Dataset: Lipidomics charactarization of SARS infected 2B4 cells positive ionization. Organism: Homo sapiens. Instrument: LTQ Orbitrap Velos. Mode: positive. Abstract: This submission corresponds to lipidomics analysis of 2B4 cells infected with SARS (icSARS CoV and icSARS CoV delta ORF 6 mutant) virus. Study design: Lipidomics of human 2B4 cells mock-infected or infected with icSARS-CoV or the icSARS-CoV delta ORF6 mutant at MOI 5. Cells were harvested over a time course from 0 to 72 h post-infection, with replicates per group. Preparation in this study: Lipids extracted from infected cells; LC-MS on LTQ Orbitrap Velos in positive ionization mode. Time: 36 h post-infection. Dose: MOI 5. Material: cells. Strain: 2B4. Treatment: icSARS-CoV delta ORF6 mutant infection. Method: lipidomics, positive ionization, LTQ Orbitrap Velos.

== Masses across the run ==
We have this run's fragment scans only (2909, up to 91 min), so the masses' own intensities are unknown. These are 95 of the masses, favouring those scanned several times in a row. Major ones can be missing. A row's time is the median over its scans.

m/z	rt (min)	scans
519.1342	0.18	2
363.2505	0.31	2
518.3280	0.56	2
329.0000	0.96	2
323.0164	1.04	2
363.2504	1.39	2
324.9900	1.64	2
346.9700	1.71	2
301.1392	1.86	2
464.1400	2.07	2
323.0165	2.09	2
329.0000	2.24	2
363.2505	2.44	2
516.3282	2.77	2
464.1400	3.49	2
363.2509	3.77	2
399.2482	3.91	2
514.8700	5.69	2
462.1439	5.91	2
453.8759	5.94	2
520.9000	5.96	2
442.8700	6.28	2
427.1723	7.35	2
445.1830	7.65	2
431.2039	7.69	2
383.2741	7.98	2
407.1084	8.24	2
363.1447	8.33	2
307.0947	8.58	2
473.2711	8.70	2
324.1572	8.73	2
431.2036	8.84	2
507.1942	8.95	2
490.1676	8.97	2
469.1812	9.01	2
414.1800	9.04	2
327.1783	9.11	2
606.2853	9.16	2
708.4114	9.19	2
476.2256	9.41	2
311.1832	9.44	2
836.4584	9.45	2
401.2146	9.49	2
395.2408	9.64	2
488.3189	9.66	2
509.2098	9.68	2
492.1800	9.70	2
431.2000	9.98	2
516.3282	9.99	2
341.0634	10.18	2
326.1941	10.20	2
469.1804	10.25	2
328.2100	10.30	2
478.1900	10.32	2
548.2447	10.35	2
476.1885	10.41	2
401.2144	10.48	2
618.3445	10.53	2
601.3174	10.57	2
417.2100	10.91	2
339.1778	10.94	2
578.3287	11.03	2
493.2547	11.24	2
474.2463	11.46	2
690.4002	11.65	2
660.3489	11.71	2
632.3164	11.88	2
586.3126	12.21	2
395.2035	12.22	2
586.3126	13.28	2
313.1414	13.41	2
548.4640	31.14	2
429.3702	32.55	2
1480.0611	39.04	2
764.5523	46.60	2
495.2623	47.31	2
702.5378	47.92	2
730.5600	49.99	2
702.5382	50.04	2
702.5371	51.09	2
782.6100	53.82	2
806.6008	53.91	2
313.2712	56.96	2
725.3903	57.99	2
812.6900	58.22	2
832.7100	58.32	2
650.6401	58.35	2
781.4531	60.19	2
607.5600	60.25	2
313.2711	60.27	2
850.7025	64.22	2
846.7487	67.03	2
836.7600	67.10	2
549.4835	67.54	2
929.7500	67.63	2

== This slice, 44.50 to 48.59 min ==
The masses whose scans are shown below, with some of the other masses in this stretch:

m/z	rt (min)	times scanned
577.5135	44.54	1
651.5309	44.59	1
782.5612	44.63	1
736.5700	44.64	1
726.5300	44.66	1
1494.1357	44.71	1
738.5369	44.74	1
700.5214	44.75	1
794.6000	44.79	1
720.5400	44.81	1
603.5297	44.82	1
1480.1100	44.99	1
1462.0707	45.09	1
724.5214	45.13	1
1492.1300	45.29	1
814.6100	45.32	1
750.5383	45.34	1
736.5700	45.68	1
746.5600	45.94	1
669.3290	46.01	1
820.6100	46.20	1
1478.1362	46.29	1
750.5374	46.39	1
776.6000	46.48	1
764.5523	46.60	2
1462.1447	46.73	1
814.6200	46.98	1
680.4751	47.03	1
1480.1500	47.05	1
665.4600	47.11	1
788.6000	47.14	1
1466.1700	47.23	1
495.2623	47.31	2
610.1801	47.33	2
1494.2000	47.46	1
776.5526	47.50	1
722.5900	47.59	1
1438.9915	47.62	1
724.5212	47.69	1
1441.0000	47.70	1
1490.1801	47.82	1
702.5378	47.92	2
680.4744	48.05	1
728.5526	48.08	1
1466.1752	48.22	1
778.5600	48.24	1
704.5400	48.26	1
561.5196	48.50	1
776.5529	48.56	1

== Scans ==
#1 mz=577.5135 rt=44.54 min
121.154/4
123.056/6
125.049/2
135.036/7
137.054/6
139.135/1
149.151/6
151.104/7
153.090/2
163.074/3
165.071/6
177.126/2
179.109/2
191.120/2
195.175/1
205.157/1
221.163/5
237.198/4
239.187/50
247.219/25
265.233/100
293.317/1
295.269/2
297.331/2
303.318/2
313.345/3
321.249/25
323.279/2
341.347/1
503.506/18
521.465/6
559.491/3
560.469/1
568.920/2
Tentative composition C37H69O4+. This scan alone may not settle the call.

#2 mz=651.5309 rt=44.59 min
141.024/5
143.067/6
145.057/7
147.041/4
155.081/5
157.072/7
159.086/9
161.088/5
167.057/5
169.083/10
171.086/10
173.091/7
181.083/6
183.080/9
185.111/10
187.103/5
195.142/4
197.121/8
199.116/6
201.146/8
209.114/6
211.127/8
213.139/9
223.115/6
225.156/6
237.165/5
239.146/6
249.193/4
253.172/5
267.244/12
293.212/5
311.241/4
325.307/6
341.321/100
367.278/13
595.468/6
Ion C43H71O4+, likely [M+H-H2O]+ of C43H72O5; structure open. Likely class: Glycerolipids. This scan alone may not settle the call.
Peak formulas, by exact mass:
  169.083 C9H13O3+
  181.083 C10H13O3+
  183.080 C13H11O+
  201.146 C11H21O3+
  209.114 C12H17O3+
  237.165 C18H21+
  293.212 C18H29O3+
  325.307 C21H41O2+
  341.321 C25H41+
  367.278 C22H39O4+
  595.468 C39H63O4+ loss of C4H8

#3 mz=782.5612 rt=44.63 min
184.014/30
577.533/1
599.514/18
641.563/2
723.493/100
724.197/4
A weak lead: PC 34:1, C42H82NO8P, [M+Na]+. This scan alone may not settle the call.
Peak formulas, by exact mass:
  723.493 C39H73NaO8P+ loss of C3H9N

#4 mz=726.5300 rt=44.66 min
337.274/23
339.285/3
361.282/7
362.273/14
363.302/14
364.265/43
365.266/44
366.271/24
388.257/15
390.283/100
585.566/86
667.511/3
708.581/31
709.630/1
Tentative composition C41H75NO7P+. What was isolated is the M+2 isotope of that ion.

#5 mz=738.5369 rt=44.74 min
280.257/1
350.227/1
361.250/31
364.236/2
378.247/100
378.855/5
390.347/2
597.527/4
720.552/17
Tentative composition C42H77NO7P+. This scan alone may not settle the call.

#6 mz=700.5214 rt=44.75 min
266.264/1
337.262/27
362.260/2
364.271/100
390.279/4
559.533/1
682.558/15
Tentative composition C39H75NO7P+. Likely class: Glycerophospholipids. This scan alone may not settle the call.

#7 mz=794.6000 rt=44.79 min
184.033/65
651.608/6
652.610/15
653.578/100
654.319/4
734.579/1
Tentative composition C46H85NO7P+.
Peak formulas, by exact mass:
  651.608 C45H79O2+ loss of CH6NO5P

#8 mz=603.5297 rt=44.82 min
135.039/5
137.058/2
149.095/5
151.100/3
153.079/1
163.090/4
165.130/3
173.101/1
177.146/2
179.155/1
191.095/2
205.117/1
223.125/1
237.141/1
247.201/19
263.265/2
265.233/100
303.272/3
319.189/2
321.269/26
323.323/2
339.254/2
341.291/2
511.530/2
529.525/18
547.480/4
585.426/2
The ion is C39H71O4+. This scan alone may not settle the call. Some main peaks are unassigned, so the spectrum may be mixed.

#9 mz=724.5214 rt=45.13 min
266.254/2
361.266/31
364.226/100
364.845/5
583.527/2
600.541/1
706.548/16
Tentative composition C41H75NO7P+. This scan alone may not settle the call.

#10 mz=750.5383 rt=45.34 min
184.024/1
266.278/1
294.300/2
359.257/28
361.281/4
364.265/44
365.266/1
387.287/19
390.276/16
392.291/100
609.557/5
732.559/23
The ion is C43H77NO7P+.
Peak formulas, by exact mass:
  359.257 C23H35O3+
  387.287 C25H39O3+
  609.557 C42H73O2+ loss of CH4NO5P

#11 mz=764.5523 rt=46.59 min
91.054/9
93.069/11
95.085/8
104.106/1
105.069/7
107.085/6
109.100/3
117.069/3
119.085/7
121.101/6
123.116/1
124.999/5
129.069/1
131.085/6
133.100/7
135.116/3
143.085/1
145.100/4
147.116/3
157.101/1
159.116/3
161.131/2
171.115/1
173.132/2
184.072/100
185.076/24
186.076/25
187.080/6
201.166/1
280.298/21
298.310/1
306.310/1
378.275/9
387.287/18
ether phosphatidylcholine; PC O-36:6; C44H78NO7P; [M+H]+.
Peak formulas, by exact mass:
  91.054 C7H7+
  93.069 C7H9+
  95.085 C7H11+
  105.069 C8H9+
  107.085 C8H11+
  119.085 C9H11+
  121.101 C9H13+
  124.999 C2H6O4P+
  131.085 C10H11+
  133.100 C10H13+
  145.100 C11H13+
  184.072 C5H15NO4P+
  280.298 C19H38N+
  387.287 C25H39O3+

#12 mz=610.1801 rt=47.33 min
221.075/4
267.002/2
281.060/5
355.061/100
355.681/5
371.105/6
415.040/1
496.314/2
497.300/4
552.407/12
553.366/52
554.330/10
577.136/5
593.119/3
Reads as siloxane background ion. This scan alone may not settle the call.

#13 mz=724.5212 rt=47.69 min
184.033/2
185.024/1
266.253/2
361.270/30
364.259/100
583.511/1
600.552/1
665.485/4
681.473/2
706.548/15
The ion is C41H75NO7P+. Likely class: Glycerophospholipids.
Peak formulas, by exact mass:
  361.270 C23H37O3+
  665.485 C39H70O6P+ loss of C2H5NO

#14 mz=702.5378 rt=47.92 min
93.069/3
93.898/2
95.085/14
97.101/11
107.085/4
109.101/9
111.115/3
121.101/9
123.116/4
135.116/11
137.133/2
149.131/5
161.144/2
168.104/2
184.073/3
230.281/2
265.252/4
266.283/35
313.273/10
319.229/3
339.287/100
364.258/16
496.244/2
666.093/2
Ion C39H77NO7P+, likely [M+H]+ of C39H76NO7P; structure open. Likely class: Glycerophospholipids. This scan alone may not settle the call.
Peak formulas, by exact mass:
  95.085 C7H11+
  97.101 C7H13+
  107.085 C8H11+
  109.101 C8H13+
  121.101 C9H13+
  123.116 C9H15+
  135.116 C10H15+
  149.131 C11H17+
  265.252 C18H33O+
  266.283 C18H36N+
  313.273 C19H37O3+
  339.287 C21H39O3+

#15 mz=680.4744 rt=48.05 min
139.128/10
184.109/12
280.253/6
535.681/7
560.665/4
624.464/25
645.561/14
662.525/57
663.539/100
Tentative composition C42H67NO4P+. Another ion of the same compound would help confirm this. Some main peaks are unassigned, so the spectrum may be mixed.

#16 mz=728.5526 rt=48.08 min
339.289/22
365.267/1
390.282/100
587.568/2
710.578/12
Tentative composition C41H79NO7P+.

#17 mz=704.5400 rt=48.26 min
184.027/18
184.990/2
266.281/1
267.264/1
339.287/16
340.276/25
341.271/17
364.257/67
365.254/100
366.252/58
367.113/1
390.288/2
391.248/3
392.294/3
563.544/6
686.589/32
Tentative composition C42H74NO7+. This scan alone may not settle the call.
Peak formulas, by exact mass:
  339.287 C21H39O3+

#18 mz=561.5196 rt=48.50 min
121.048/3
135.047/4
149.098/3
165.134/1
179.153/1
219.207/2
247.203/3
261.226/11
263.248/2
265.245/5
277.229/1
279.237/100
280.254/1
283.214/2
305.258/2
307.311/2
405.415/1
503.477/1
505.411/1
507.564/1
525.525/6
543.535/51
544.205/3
Tentative composition C37H69O3+. This scan alone may not settle the call. Some main peaks are unassigned, so the spectrum may be mixed.

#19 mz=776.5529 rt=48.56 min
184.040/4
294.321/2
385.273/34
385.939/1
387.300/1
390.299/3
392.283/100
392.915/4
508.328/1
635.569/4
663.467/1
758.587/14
Tentative composition C45H79NO7P+.
Peak formulas, by exact mass:
  184.040 C11H6NO2+

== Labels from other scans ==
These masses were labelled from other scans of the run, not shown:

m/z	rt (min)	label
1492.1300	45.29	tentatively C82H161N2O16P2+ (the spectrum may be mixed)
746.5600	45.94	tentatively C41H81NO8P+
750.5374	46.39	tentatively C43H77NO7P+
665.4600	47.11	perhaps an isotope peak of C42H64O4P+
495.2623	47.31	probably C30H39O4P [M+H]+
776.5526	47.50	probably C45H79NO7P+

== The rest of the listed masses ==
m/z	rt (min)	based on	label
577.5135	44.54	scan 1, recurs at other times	tentatively C37H69O4+ (perhaps background, or a peak's tail)
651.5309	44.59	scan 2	probably C43H72O5 [M+H-H2O]+
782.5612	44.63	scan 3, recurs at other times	tentatively PC 34:1, C42H82NO8P [M+Na]+ (perhaps background, or a peak's tail)
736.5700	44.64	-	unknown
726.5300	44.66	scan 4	perhaps an isotope peak of C41H75NO7P+
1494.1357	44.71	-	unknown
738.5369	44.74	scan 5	tentatively C42H77NO7P+
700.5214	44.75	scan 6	tentatively C39H75NO7P+
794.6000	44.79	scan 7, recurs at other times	tentatively C46H85NO7P+ (perhaps background, or a peak's tail)
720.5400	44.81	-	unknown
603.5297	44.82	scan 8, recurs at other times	probably C39H71O4+ (the spectrum may be mixed) (perhaps background, or a peak's tail)
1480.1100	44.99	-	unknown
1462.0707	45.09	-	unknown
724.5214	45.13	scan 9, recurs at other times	tentatively C41H75NO7P+ (perhaps background, or a peak's tail)
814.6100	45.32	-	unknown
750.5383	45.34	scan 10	C43H77NO7P+
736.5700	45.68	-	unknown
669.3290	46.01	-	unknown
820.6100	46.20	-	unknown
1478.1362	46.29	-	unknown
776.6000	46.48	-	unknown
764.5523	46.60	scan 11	PC O-36:6, C44H78NO7P [M+H]+
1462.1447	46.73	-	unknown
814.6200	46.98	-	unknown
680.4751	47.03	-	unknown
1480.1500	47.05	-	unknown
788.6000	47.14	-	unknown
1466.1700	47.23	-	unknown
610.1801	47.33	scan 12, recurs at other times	probably a siloxane background ion (perhaps background, or a peak's tail)
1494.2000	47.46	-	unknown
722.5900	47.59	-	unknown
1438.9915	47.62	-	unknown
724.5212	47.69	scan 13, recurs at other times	C41H75NO7P+ (perhaps background, or a peak's tail)
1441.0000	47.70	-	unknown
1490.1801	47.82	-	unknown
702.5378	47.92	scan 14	probably C39H76NO7P [M+H]+
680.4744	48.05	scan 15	tentatively C42H67NO4P+ (the spectrum may be mixed)
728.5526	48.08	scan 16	tentatively C41H79NO7P+
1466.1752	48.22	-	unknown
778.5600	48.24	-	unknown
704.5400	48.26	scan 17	tentatively C42H74NO7+
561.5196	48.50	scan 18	tentatively C37H69O3+ (the spectrum may be mixed)
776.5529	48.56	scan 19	tentatively C45H79NO7P+